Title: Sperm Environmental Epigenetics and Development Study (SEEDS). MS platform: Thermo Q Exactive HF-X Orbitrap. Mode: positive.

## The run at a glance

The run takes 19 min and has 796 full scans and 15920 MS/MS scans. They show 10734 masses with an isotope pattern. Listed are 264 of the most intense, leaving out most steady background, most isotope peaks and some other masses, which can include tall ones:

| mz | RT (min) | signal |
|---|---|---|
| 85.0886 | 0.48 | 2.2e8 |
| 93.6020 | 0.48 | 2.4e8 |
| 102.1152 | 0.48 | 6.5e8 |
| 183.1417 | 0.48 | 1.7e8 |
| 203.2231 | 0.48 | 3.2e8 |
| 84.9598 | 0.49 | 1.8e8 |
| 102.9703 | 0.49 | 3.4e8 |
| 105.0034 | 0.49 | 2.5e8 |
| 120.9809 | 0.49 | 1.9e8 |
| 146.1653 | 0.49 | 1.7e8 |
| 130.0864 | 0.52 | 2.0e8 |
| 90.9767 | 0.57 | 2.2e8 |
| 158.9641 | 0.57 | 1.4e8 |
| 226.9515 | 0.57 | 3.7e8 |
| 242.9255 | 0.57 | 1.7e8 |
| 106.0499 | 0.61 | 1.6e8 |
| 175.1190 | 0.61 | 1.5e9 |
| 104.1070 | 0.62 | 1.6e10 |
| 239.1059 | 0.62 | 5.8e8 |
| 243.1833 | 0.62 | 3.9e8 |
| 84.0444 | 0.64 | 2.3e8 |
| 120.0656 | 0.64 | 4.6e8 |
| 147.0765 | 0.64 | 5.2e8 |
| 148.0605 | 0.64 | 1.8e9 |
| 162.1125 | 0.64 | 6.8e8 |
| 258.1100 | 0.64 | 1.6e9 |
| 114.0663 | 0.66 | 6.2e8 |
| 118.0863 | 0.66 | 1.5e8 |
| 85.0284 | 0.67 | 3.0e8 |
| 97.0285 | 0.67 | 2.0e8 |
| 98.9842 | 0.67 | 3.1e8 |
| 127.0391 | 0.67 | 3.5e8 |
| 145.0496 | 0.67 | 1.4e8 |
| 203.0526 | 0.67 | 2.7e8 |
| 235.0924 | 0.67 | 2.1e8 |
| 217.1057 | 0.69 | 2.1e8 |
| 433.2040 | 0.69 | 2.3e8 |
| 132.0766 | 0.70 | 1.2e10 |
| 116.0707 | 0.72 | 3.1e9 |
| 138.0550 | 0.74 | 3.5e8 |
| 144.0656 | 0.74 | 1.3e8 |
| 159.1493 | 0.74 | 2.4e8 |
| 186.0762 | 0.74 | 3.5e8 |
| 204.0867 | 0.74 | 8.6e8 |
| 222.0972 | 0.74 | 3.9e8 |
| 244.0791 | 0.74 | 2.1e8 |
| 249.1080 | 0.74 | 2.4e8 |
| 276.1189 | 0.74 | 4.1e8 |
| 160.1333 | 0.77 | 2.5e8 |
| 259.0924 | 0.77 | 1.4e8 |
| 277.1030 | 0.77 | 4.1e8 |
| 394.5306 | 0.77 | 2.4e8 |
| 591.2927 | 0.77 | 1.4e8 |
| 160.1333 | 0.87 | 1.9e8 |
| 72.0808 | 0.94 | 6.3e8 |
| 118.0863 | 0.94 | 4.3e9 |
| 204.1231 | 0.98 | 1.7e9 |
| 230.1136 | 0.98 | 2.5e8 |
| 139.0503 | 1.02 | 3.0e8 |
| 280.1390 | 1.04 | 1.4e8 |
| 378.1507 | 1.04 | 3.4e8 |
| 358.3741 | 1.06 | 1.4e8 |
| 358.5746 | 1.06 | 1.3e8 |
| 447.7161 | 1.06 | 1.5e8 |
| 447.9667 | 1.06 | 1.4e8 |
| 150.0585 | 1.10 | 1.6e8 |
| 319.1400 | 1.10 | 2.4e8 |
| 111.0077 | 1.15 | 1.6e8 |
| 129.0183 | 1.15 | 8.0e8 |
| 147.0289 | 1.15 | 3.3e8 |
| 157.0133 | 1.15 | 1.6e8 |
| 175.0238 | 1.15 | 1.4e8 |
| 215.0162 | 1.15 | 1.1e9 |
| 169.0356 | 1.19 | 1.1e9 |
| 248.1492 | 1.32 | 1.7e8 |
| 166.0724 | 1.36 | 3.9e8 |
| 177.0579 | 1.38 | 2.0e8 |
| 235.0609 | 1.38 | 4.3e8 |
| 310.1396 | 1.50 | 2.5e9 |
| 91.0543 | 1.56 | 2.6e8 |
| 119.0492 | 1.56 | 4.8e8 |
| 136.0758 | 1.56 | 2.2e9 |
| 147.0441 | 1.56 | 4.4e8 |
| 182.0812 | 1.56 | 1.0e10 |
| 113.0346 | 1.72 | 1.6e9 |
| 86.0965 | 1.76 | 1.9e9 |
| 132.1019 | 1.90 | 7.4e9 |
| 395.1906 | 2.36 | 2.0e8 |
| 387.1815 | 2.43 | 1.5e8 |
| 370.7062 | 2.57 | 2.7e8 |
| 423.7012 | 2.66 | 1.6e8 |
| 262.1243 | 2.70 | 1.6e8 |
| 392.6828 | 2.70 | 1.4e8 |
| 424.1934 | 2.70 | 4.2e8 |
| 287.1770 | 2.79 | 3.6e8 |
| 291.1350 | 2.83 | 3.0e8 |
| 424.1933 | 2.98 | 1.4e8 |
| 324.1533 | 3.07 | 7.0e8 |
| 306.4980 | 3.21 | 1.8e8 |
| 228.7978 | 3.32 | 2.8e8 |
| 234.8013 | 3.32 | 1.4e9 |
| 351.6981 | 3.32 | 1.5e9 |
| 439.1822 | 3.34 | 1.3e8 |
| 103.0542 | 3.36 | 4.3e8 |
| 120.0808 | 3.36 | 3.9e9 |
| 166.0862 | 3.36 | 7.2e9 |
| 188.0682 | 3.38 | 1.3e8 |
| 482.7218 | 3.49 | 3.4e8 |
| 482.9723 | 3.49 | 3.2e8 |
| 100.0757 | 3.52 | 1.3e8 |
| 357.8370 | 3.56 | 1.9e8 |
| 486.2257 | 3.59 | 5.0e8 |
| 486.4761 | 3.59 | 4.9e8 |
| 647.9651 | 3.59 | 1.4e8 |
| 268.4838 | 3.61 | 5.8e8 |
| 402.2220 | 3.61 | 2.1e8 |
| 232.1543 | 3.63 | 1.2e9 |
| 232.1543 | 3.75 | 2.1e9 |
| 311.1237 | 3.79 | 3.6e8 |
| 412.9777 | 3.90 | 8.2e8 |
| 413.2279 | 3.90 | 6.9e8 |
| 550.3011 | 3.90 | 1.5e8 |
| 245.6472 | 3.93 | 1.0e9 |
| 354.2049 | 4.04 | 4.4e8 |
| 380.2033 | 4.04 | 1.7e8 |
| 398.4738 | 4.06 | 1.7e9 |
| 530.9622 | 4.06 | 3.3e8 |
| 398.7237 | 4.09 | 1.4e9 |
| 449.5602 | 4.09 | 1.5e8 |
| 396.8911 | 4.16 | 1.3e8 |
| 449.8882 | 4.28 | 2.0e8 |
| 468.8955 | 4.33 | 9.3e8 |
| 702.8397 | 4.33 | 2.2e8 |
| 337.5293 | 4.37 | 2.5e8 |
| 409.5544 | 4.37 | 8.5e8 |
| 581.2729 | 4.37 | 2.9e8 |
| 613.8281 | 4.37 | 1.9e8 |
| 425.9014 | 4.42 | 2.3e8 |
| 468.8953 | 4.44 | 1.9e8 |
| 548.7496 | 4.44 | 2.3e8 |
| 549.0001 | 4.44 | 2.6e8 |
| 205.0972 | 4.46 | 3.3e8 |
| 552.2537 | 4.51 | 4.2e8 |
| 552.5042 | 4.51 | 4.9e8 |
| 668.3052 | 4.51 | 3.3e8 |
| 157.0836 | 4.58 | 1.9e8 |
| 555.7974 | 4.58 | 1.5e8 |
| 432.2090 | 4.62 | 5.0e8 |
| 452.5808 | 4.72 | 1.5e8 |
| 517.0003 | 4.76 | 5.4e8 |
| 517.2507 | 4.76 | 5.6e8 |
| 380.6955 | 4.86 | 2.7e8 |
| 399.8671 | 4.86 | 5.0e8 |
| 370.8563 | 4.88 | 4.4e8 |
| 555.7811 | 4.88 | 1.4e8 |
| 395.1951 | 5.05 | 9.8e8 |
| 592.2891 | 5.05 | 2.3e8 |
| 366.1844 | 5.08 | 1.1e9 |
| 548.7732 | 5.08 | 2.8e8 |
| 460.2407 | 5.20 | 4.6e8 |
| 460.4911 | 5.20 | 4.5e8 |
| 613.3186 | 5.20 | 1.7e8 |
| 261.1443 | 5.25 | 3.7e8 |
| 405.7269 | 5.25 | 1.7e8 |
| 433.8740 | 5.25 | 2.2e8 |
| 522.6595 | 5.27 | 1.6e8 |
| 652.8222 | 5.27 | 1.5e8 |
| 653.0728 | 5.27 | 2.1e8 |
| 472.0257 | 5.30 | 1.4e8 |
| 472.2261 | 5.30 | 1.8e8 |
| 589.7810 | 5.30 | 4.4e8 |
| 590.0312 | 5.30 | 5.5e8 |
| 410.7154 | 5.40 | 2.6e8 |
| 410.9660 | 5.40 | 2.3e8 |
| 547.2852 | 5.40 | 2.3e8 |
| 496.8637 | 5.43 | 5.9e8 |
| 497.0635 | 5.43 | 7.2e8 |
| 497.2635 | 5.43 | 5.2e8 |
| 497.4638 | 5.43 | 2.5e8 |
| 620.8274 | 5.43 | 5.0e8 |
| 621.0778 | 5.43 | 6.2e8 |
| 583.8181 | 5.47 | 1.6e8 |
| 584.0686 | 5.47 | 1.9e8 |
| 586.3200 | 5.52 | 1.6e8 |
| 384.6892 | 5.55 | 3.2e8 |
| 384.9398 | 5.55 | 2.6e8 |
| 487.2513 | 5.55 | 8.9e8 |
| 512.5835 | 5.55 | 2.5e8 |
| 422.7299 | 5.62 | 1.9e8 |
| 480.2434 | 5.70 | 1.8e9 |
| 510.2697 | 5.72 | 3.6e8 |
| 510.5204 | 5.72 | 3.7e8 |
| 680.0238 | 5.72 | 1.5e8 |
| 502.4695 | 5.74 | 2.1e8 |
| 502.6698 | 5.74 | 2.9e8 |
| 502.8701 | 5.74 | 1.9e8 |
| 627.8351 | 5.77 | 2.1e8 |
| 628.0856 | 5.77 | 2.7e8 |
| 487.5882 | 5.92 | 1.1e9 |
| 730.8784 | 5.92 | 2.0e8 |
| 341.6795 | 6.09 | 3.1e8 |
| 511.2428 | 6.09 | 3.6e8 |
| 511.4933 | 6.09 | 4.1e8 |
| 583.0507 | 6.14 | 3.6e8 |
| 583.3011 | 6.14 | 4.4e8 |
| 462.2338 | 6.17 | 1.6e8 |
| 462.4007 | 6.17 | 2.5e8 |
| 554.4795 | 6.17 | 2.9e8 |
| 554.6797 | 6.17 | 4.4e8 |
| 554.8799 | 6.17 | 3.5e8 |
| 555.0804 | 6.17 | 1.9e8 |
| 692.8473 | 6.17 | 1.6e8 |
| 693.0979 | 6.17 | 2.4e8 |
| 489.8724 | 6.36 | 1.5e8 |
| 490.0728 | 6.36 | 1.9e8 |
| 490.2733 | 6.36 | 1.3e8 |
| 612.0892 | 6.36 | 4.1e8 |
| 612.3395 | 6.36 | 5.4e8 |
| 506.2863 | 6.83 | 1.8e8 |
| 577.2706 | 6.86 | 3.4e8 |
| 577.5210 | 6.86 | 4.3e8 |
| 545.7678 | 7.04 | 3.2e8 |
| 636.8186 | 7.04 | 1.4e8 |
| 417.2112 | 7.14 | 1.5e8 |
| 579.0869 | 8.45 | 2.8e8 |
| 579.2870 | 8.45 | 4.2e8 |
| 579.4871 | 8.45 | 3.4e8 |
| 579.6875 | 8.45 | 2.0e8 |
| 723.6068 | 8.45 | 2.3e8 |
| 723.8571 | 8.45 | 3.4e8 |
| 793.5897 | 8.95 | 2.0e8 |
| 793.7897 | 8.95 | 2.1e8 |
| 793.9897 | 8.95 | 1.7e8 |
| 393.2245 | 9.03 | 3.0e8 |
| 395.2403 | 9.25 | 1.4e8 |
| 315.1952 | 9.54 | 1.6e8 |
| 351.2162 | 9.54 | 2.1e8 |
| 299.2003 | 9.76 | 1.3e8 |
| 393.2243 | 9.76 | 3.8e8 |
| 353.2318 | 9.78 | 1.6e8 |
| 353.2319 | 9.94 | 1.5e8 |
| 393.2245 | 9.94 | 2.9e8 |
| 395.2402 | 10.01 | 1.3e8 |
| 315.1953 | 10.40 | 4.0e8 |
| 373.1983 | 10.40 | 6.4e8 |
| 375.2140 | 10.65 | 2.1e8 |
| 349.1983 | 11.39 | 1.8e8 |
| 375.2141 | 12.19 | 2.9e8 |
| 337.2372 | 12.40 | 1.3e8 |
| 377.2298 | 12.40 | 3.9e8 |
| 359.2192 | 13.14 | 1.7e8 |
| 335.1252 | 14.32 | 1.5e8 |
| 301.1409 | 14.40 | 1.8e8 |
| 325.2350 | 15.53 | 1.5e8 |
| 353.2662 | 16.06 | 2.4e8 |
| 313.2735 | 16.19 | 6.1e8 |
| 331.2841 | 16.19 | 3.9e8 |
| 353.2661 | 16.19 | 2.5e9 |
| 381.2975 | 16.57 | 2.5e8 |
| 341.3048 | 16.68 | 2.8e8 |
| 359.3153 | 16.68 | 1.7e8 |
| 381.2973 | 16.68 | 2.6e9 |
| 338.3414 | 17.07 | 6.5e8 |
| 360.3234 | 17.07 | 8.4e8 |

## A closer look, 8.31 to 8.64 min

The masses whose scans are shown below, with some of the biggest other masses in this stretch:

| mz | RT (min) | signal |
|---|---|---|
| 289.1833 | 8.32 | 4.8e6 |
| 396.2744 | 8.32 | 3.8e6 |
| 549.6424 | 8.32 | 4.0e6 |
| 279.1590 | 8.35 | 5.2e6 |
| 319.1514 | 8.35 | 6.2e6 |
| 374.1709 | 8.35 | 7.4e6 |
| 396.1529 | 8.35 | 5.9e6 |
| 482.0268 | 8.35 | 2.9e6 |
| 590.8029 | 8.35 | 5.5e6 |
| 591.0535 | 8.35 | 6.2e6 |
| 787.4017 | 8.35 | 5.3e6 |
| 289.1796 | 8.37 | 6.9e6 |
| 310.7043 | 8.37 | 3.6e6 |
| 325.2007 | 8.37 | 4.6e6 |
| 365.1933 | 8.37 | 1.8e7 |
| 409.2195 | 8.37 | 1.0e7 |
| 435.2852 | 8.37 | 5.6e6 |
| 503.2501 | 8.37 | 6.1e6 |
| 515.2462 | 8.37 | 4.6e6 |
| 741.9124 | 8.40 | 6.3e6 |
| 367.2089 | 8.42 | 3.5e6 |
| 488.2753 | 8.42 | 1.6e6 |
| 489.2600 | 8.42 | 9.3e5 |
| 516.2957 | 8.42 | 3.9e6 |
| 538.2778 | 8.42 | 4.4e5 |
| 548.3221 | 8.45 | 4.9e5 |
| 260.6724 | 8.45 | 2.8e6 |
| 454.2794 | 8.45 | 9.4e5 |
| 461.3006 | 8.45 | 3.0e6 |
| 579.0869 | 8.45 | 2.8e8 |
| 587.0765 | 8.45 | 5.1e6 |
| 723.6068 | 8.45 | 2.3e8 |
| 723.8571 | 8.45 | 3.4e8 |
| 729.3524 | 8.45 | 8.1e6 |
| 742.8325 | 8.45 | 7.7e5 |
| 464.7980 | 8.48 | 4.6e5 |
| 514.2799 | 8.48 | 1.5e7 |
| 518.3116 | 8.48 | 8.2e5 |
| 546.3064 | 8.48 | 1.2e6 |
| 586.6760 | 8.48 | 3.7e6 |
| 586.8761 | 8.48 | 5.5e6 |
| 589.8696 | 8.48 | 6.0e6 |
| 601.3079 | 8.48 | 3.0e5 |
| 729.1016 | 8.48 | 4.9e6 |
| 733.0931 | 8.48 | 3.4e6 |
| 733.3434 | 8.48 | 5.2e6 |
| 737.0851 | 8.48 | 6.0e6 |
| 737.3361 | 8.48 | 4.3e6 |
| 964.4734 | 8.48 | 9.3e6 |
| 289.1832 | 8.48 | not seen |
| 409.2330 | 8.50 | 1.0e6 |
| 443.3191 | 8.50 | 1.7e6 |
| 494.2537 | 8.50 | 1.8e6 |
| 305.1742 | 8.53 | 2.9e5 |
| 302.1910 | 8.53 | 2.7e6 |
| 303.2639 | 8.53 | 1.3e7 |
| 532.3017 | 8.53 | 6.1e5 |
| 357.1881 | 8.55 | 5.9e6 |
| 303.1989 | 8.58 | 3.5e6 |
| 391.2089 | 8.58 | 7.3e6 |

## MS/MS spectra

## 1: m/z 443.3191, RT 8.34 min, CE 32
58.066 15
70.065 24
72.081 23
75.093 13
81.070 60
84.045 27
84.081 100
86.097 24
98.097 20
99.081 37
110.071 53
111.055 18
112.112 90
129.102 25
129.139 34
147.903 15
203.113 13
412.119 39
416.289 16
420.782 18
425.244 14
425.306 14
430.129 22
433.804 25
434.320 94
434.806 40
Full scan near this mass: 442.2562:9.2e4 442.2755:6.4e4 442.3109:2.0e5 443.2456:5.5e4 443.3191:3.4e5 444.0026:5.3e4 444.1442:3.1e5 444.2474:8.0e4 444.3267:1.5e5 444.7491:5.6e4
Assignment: Low-mass fragments fit 129.139 C7H17N2+, 129.102 C6H13N2O+, 112.112 C7H14N+, 111.055 C5H7N2O+, 110.071 C5H8N3+, 99.081 C6H11O+, 98.097 C6H12N+, 86.097 C5H12N+, 84.081 C5H10N+, 84.045 C4H6NO+, 81.070 C6H9+, 72.081 C4H10N+, 70.065 C4H8N+. Often a marker: 110.071 (histidine immonium), 86.097 (leucine or isoleucine immonium), 84.081 (lysine or pipecolate immonium); isomers are possible.

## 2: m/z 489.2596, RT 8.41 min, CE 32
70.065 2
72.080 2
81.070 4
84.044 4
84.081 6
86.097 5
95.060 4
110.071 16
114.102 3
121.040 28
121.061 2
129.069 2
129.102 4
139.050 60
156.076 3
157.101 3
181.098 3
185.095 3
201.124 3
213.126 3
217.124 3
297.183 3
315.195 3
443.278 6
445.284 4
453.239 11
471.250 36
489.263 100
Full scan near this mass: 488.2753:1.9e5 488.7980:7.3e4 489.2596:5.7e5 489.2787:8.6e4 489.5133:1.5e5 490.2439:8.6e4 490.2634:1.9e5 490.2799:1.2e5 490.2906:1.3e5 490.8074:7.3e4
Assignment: C26H37N2O7+; most likely C26H36N2O7 as [M+H]+. No structure assigned. Confidence 0.86. Likely class: Prenol lipids. The spectrum may be mixed.
Peak assignments: 81.070 C6H9+; 84.044 C4H6NO+; 84.081 C5H10N+; 86.097 C5H12N+; 95.060 C5H7N2+; 121.040 C6H5N2O+; 129.102 C6H13N2O+; 139.050 C6H7N2O2+; 157.101 C12H13+; 181.098 C9H13N2O2+; 201.124 C9H17N2O3+; 315.195 C20H27O3+; 453.239 C26H33N2O5+; 471.250 C26H35N2O6+; 489.263 precursor

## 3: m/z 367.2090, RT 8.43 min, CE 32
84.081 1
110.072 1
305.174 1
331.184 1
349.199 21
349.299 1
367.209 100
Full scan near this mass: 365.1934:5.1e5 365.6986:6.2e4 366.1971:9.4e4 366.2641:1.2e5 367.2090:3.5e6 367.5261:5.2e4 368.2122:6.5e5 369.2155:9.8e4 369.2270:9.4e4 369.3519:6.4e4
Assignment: C18H32NaO6+; most likely C18H32O6 as [M+Na]+. No structure assigned. Confidence 0.96.
Peak assignments: 349.199 C18H30NaO5+; 367.209 precursor

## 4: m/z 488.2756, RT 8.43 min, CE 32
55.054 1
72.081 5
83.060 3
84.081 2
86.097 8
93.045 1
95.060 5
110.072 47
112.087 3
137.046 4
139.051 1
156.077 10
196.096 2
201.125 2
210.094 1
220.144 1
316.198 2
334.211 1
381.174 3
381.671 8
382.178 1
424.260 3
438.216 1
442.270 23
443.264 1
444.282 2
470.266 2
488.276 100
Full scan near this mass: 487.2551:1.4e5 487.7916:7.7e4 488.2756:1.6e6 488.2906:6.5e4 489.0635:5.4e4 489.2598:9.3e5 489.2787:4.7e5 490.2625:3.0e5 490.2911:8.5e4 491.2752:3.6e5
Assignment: Ion formula probably C26H38N3O6+. Confidence 0.66.
Peak assignments: 72.081 C4H10N+; 83.060 C4H7N2+; 84.081 C5H10N+; 86.097 C5H12N+; 95.060 C5H7N2+; 110.072 C5H8N3+; 112.087 C5H10N3+; 156.077 C6H10N3O2+; 424.260 C25H34N3O3+; 442.270 C25H36N3O4+; 470.266 C26H36N3O5+; 488.276 precursor

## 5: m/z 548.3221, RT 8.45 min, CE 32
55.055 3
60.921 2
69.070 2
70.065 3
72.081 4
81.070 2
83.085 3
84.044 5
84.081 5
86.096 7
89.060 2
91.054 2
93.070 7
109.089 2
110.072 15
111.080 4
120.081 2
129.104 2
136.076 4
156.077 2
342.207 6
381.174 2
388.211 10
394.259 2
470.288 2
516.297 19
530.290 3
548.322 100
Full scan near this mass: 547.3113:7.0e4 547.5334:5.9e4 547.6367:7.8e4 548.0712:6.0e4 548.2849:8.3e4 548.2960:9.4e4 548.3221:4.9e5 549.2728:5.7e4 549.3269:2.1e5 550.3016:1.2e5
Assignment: Ion formula probably C30H46NO8+. This scan alone may not settle the call. Confidence 0.75.
Peak assignments: 55.055 C4H7+; 69.070 C5H9+; 70.065 C4H8N+; 72.081 C4H10N+; 81.070 C6H9+; 83.085 C6H11+; 84.044 C4H6NO+; 84.081 C5H10N+; 86.096 C5H12N+; 91.054 C7H7+; 93.070 C7H9+; 111.080 C7H11O+; 120.081 C8H10N+; 136.076 C8H10NO+; 342.207 C21H28NO3+; 388.211 C22H30NO5+; 394.259 C22H36NO5+; 470.288 C25H42O8+•; 516.297 C29H42NO7+; 548.322 precursor

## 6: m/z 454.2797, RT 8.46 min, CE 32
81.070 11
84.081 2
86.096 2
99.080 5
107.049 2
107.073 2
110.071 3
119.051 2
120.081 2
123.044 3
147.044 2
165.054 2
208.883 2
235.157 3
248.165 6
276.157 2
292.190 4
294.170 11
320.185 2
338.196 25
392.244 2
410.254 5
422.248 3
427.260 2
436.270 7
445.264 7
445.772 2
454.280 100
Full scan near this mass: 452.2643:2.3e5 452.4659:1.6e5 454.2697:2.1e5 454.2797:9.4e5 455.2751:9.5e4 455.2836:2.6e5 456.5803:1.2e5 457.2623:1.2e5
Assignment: Ion formula probably C24H40NO7+. Confidence 0.51.
Peak assignments: 81.070 C6H9+; 84.081 C5H10N+; 86.096 C5H12N+; 99.080 C6H11O+; 107.049 C7H7O+; 120.081 C8H10N+; 123.044 C7H7O2+; 147.044 C9H7O2+; 165.054 C9H9O3+; 235.157 C14H21NO2+•; 248.165 C15H22NO2+; 292.190 C17H26NO3+; 294.170 C16H24NO4+; 320.185 C18H26NO4+; 338.196 C18H28NO5+; 392.244 C22H34NO5+; 410.254 C22H36NO6+; 436.270 C24H38NO6+; 454.280 precursor

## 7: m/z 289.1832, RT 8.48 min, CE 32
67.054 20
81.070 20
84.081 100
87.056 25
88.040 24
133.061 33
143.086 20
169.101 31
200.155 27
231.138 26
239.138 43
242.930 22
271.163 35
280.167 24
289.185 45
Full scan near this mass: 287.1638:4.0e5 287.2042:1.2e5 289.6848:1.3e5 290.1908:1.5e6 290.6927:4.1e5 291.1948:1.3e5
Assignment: Low-mass fragments fit 88.040 C3H6NO2+, 87.056 C3H7N2O+, 84.081 C5H10N+, 81.070 C6H9+, 67.054 C5H7+. Often a marker: 84.081 (lysine or pipecolate immonium); isomers are possible.

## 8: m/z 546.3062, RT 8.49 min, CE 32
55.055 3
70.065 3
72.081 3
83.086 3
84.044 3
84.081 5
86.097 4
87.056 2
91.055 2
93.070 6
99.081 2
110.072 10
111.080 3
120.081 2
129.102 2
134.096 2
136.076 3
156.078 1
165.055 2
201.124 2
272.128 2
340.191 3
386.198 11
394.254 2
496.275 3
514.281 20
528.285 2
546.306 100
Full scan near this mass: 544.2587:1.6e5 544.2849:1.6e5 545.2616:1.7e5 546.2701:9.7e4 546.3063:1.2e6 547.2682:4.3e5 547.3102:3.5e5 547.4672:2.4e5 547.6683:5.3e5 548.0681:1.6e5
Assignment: Neutral losses: CH4O to 514.281. Low-mass fragments fit 136.076 C8H10NO+, 134.096 C9H12N+, 129.102 C6H13N2O+, 120.081 C8H10N+, 110.072 C5H8N3+, 99.081 C6H11O+, 93.070 C7H9+, 91.055 C7H7+, 87.056 C3H7N2O+, 86.097 C5H12N+, 84.081 C5H10N+, 84.044 C4H6NO+, 83.086 C6H11+, 72.081 C4H10N+, 70.065 C4H8N+, 55.055 C4H7+. Often a marker: 110.072 (histidine immonium), 86.097 (leucine or isoleucine immonium), 84.081 (lysine or pipecolate immonium); isomers are possible.

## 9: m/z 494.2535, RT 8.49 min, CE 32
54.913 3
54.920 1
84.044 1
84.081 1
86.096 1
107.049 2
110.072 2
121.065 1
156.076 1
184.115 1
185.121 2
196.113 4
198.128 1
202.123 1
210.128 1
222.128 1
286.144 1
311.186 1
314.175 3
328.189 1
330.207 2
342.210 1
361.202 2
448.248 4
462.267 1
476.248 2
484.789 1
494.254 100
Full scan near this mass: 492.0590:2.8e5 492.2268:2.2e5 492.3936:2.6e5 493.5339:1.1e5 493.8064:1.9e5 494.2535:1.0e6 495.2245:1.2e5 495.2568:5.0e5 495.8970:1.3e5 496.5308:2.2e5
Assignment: Ion formula probably C29H36NO6+. Confidence 0.82.
Peak assignments: 84.044 C4H6NO+; 84.081 C5H10N+; 86.096 C5H12N+; 107.049 C7H7O+; 121.065 C8H9O+; 185.121 C13H15N+•; 196.113 C14H14N+; 198.128 C14H16N+; 202.123 C13H16NO+; 210.128 C15H16N+; 222.128 C16H16N+; 286.144 C17H20NO3+; 311.186 C17H27O5+; 314.175 C19H24NO3+; 328.189 C17H28O6+•; 330.207 C20H28NO3+; 361.202 C21H29O5+; 448.248 C28H34NO4+; 494.254 precursor

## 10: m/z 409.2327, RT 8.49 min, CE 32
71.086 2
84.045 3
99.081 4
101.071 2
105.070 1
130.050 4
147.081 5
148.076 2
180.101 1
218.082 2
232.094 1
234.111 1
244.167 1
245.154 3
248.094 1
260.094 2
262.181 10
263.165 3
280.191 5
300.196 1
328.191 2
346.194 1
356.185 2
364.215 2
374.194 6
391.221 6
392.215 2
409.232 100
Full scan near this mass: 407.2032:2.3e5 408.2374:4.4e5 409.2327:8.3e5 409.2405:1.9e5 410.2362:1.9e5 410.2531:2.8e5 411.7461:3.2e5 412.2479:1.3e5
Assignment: Ion formula C21H33N2O6+; adduct and structure open. Confidence 0.98.
Peak assignments: 71.086 C5H11+; 84.045 C4H6NO+; 99.081 C6H11O+; 101.071 C4H9N2O+; 105.070 C8H9+; 130.050 C5H8NO3+; 147.081 C10H11O+; 148.076 C9H10NO+; 180.101 C10H14NO2+; 218.082 C12H12NO3+; 245.154 C16H21O2+; 262.181 C16H24NO2+; 263.165 C16H23O3+; 280.191 C16H26NO3+; 300.196 C19H26NO2+; 328.191 C20H26NO3+; 356.185 C21H26NO4+; 409.232 precursor

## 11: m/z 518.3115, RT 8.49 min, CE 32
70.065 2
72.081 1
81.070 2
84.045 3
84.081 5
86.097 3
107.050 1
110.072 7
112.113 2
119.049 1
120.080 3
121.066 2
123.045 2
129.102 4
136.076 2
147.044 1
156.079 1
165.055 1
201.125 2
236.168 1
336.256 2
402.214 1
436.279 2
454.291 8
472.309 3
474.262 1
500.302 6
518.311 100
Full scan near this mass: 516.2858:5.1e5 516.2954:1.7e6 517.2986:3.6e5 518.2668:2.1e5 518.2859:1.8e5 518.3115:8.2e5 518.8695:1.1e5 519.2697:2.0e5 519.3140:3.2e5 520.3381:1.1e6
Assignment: Neutral losses: H2O to 500.302. Low-mass fragments fit 136.076 C8H10NO+, 129.102 C6H13N2O+, 110.072 C5H8N3+, 107.050 C7H7O+, 86.097 C5H12N+, 84.081 C5H10N+, 84.045 C4H6NO+, 81.070 C6H9+, 72.081 C4H10N+, 70.065 C4H8N+. Often a marker: 136.076 (tyrosine immonium), 110.072 (histidine immonium), 86.097 (leucine or isoleucine immonium); isomers are possible.

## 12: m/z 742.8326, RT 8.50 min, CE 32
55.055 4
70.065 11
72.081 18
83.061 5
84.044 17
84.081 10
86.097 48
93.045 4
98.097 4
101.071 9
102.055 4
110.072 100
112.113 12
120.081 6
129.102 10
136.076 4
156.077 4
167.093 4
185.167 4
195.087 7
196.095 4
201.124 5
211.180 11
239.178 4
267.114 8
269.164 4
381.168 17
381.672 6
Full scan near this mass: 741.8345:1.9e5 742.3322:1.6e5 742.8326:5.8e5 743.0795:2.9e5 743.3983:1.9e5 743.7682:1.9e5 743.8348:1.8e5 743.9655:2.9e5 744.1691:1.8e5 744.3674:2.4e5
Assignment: Low-mass fragments fit 129.102 C6H13N2O+, 120.081 C8H10N+, 112.113 C7H14N+, 110.072 C5H8N3+, 101.071 C4H9N2O+, 86.097 C5H12N+, 84.081 C5H10N+, 84.044 C4H6NO+, 83.061 C4H7N2+, 72.081 C4H10N+, 70.065 C4H8N+. Often a marker: 110.072 (histidine immonium), 86.097 (leucine or isoleucine immonium), 84.044 (glutamate or glutamine fragment); isomers are possible. The spectrum may be mixed.

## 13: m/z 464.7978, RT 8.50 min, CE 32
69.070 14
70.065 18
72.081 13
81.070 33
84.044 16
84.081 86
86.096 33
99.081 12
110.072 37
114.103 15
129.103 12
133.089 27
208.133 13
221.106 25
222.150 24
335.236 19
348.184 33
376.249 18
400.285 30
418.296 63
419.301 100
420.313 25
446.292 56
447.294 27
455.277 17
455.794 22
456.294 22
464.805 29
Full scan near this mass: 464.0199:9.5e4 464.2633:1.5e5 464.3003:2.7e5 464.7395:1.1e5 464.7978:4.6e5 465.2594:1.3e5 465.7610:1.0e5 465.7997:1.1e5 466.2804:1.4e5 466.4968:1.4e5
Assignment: Low-mass fragments fit 129.103 C6H13N2O+, 99.081 C6H11O+, 86.096 C5H12N+, 84.081 C5H10N+, 84.044 C4H6NO+, 81.070 C6H9+, 72.081 C4H10N+, 70.065 C4H8N+, 69.070 C5H9+. Often a marker: 86.096 (leucine or isoleucine immonium), 84.081 (lysine or pipecolate immonium), 84.044 (glutamate or glutamine fragment); isomers are possible. The spectrum may be mixed.

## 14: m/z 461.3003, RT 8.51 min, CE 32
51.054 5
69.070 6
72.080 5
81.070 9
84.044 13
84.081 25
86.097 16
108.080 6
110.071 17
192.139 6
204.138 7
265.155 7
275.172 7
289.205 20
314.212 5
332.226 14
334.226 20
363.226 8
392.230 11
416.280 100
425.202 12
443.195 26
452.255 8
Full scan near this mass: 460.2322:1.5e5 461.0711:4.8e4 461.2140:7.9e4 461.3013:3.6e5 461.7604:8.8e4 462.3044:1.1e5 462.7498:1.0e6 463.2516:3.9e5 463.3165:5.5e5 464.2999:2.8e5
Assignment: Ranked ion formulas (unconfirmed): C26H41N2O5+, score 0.24. Neutral losses: CH3NO to 416.280. Low-mass fragments fit 110.071 C5H8N3+, 108.080 C7H10N+, 86.097 C5H12N+, 84.081 C5H10N+, 84.044 C4H6NO+, 81.070 C6H9+, 69.070 C5H9+. Often a marker: 110.071 (histidine immonium), 86.097 (leucine or isoleucine immonium), 84.081 (lysine or pipecolate immonium); isomers are possible.

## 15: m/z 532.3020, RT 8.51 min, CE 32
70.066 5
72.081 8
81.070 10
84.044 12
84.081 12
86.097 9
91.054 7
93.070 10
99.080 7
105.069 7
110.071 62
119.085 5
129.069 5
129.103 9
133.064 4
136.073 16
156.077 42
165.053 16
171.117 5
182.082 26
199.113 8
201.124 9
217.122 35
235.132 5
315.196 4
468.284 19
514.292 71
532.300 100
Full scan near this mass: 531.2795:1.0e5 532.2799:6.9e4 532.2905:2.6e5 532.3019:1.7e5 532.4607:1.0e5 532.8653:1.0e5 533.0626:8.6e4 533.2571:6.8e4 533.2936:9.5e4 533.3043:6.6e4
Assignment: C28H42N3O7+; most likely C28H41N3O7 as [M+H]+. No structure assigned. Confidence 0.87. The spectrum may be mixed.
Peak assignments: 70.066 C4H8N+; 72.081 C4H10N+; 81.070 C6H9+; 84.044 C4H6NO+; 84.081 C5H10N+; 86.097 C5H12N+; 91.054 C7H7+; 93.070 C7H9+; 99.080 C6H11O+; 105.069 C8H9+; 110.071 C5H8N3+; 119.085 C9H11+; 129.103 C6H13N2O+; 156.077 C6H10N3O2+; 165.053 C7H7N3O2+•; 171.117 C13H15+; 182.082 C9H12NO3+; 199.113 C14H15O+; 201.124 C9H17N2O3+; 217.122 C14H17O2+; 235.132 C14H19O3+; 315.196 C20H27O3+; 468.284 C24H40N2O7+•; 514.292 C28H40N3O6+; 532.300 precursor
Candidates for C28H41N3O7 [M+H]+, with the chance of each: CCC=CCC(O)C=CC1OC(C(O)CC=CCC=CCCC(=O)NC(Cc2cnc[nH]2)C(=O)O)CC1O (in silico) 13%; not listed 87%

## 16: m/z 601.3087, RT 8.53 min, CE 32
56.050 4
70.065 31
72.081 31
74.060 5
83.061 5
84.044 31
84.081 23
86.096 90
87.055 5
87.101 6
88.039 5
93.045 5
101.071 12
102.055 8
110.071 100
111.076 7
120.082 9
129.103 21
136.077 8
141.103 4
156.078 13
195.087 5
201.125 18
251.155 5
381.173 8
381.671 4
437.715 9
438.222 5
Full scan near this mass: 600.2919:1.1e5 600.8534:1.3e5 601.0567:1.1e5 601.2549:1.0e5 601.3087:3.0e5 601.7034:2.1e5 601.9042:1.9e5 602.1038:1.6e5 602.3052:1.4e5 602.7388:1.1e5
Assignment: Low-mass fragments fit 129.103 C6H13N2O+, 110.071 C5H8N3+, 102.055 C4H8NO2+, 101.071 C4H9N2O+, 86.096 C5H12N+, 84.081 C5H10N+, 84.044 C4H6NO+, 72.081 C4H10N+, 70.065 C4H8N+. Often a marker: 110.071 (histidine immonium), 86.096 (leucine or isoleucine immonium), 84.081 (lysine or pipecolate immonium); isomers are possible. The spectrum may be mixed.

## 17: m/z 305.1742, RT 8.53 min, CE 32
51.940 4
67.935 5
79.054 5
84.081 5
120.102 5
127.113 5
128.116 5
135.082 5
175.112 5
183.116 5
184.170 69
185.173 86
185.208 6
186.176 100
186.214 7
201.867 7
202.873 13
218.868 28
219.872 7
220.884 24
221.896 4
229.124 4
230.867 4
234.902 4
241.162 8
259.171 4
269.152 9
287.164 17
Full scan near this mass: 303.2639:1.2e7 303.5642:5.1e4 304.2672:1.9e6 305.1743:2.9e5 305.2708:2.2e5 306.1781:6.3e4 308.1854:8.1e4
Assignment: Neutral losses: H2O to 287.164. Low-mass fragments fit 84.081 C5H10N+, 79.054 C6H7+.

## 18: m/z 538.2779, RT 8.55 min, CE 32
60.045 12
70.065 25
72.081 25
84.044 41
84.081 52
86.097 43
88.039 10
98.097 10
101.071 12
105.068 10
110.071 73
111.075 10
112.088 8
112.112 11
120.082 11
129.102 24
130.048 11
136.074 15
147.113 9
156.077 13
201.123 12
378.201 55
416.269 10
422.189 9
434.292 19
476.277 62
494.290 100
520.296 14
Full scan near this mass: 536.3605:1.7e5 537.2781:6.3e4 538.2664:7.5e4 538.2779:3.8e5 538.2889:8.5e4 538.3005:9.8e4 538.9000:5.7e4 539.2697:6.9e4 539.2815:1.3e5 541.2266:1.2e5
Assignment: C29H41NNaO7+; most likely C29H41NO7 as [M+Na]+. No structure assigned. Another ion of the same compound would help confirm this. Confidence 0.73.
Peak assignments: 60.045 C2H6NO+; 70.065 C4H8N+; 72.081 C4H10N+; 84.044 C4H6NO+; 84.081 C5H10N+; 86.097 C5H12N+; 88.039 C3H6NO2+; 98.097 C6H12N+; 112.112 C7H14N+; 120.082 C8H10N+; 130.048 C3H9NNaO3+; 136.074 C6H11NNaO+; 378.201 C19H31NaO6+•; 434.292 C25H40NO5+; 476.277 C28H39NNaO4+; 494.290 C28H41NNaO5+

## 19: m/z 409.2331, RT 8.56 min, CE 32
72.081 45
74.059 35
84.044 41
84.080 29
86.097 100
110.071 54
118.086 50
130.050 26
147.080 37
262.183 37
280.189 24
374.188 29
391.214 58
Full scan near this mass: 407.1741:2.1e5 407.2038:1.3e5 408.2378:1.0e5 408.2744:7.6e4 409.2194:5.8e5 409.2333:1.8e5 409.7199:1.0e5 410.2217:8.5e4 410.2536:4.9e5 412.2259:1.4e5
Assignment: Ion formula C21H33N2O6+; adduct and structure open. This scan alone may not settle the call. Confidence 0.96. The spectrum may be mixed.
Peak assignments: 72.081 C4H10N+; 74.059 C3H8NO+; 84.044 C4H6NO+; 84.080 C5H10N+; 86.097 C5H12N+; 118.086 C5H12NO2+; 130.050 C5H8NO3+; 147.080 C10H11O+

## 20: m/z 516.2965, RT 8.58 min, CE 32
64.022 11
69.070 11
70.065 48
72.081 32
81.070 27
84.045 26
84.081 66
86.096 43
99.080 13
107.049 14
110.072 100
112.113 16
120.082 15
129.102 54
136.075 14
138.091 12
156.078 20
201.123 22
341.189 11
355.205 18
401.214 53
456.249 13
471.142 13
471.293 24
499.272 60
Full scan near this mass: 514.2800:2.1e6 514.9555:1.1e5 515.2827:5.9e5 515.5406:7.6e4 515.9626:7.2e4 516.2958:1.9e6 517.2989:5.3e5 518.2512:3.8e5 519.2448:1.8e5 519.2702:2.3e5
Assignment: Comes out with scan 18, and together they fit one molecule, C29H41NO7, as [M+Na]+ there and [M+H]+ here. The ion is then C29H42NO7+.
Peak assignments: 69.070 C5H9+; 70.065 C4H8N+; 72.081 C4H10N+; 81.070 C6H9+; 84.045 C4H6NO+; 84.081 C5H10N+; 86.096 C5H12N+; 99.080 C6H11O+; 107.049 C7H7O+; 112.113 C7H14N+; 120.082 C8H10N+; 136.075 C8H10NO+; 138.091 C8H12NO+; 355.205 C26H27O+

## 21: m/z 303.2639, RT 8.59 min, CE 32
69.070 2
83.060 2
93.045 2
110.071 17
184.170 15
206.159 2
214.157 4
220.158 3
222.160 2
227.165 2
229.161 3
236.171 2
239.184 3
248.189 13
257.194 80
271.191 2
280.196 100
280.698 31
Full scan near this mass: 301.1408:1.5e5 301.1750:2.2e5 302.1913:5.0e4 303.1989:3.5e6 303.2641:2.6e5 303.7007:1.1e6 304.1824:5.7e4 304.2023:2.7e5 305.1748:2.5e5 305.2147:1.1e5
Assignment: Ion formula probably C16H35N2O3+. This scan alone may not settle the call. Some main peaks are unassigned, so the spectrum may be mixed. The spectrum may be mixed.

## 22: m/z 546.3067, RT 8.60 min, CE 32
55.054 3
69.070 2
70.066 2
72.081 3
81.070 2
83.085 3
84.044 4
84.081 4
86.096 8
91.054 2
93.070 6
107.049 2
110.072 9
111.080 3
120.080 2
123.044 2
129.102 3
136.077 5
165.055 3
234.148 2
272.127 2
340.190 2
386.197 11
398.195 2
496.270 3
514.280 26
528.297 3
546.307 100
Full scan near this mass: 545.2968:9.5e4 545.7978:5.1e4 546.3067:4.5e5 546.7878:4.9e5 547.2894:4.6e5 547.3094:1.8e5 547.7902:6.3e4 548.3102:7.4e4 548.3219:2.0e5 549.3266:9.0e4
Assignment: Neutral losses: CH4O to 514.280. Low-mass fragments fit 129.102 C6H13N2O+, 123.044 C7H7O2+, 120.080 C8H10N+, 111.080 C7H11O+, 110.072 C5H8N3+, 107.049 C7H7O+, 93.070 C7H9+, 91.054 C7H7+, 86.096 C5H12N+, 84.081 C5H10N+, 84.044 C4H6NO+, 83.085 C6H11+, 81.070 C6H9+, 72.081 C4H10N+, 70.066 C4H8N+, 69.070 C5H9+, 55.054 C4H7+. Often a marker: 110.072 (histidine immonium), 86.096 (leucine or isoleucine immonium); isomers are possible. The spectrum may be mixed.

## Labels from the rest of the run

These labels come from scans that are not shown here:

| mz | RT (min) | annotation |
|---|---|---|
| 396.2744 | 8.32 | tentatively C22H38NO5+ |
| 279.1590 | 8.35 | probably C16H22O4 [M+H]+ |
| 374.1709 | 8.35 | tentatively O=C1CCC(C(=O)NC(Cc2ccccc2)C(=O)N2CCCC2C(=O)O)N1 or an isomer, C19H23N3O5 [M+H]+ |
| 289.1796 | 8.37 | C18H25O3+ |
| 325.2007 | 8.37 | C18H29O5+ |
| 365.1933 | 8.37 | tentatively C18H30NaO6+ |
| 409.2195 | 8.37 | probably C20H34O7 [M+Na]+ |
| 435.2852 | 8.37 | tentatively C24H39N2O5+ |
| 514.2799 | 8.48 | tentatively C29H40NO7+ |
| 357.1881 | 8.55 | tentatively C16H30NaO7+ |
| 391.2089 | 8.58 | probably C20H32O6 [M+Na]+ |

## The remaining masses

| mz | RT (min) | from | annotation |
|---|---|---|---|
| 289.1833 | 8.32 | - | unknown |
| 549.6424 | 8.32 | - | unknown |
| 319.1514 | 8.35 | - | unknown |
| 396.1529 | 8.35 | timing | probably [M+Na]+ of the molecule that gives 374.1709 (C19H23N3O5) |
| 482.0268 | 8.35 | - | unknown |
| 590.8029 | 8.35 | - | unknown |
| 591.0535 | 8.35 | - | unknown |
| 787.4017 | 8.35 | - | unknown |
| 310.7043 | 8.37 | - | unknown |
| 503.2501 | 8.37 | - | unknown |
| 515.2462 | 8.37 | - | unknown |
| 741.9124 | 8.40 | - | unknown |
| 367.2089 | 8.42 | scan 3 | probably C18H32O6 [M+Na]+ |
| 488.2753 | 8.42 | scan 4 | tentatively C26H38N3O6+ |
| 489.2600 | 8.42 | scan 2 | probably C26H36N2O7 [M+H]+ (the spectrum may be mixed) |
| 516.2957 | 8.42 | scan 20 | probably C29H41NO7 [M+H]+ |
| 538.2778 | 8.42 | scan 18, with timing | probably [M+Na]+ of the molecule that gives 516.2957 (C29H41NO7) |
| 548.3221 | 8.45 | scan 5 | tentatively C30H46NO8+ |
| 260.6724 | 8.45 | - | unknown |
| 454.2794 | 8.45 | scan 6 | tentatively C24H40NO7+ |
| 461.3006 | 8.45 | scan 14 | unknown |
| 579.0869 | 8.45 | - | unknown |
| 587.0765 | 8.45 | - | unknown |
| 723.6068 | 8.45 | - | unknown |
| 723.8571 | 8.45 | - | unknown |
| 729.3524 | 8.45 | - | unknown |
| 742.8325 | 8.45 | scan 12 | unknown |
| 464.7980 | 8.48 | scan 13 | unknown |
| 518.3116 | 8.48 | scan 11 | unknown |
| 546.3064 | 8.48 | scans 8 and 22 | unknown |
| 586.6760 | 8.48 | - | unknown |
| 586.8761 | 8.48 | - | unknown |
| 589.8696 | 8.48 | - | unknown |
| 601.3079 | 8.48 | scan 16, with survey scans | probably an isotope peak of 600.8027 |
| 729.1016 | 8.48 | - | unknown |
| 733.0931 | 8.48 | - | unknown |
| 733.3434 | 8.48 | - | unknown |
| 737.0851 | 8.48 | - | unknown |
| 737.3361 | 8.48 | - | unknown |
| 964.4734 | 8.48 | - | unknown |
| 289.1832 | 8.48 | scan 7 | unknown |
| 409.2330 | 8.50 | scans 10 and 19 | C21H33N2O6+ |
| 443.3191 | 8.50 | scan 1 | unknown |
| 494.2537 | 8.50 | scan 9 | tentatively C29H36NO6+ |
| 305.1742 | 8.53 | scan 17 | unknown |
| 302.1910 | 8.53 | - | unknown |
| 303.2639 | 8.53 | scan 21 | tentatively C16H35N2O3+ (the spectrum may be mixed) |
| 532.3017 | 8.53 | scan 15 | probably C28H41N3O7 [M+H]+ (the spectrum may be mixed) |
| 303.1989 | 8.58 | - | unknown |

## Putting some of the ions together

- At 8.35 min, 2 masses probably come from one molecule, tentatively O=C1CCC(C(=O)NC(Cc2ccccc2)C(=O)N2CCCC2C(=O)O)N1 or an isomer (C19H23N3O5): 374.1709 [M+H]+ and 396.1529 [M+Na]+.
- At 8.42 min, 2 masses probably come from one molecule, C29H41NO7: 516.2957 [M+H]+ and 538.2778 [M+Na]+.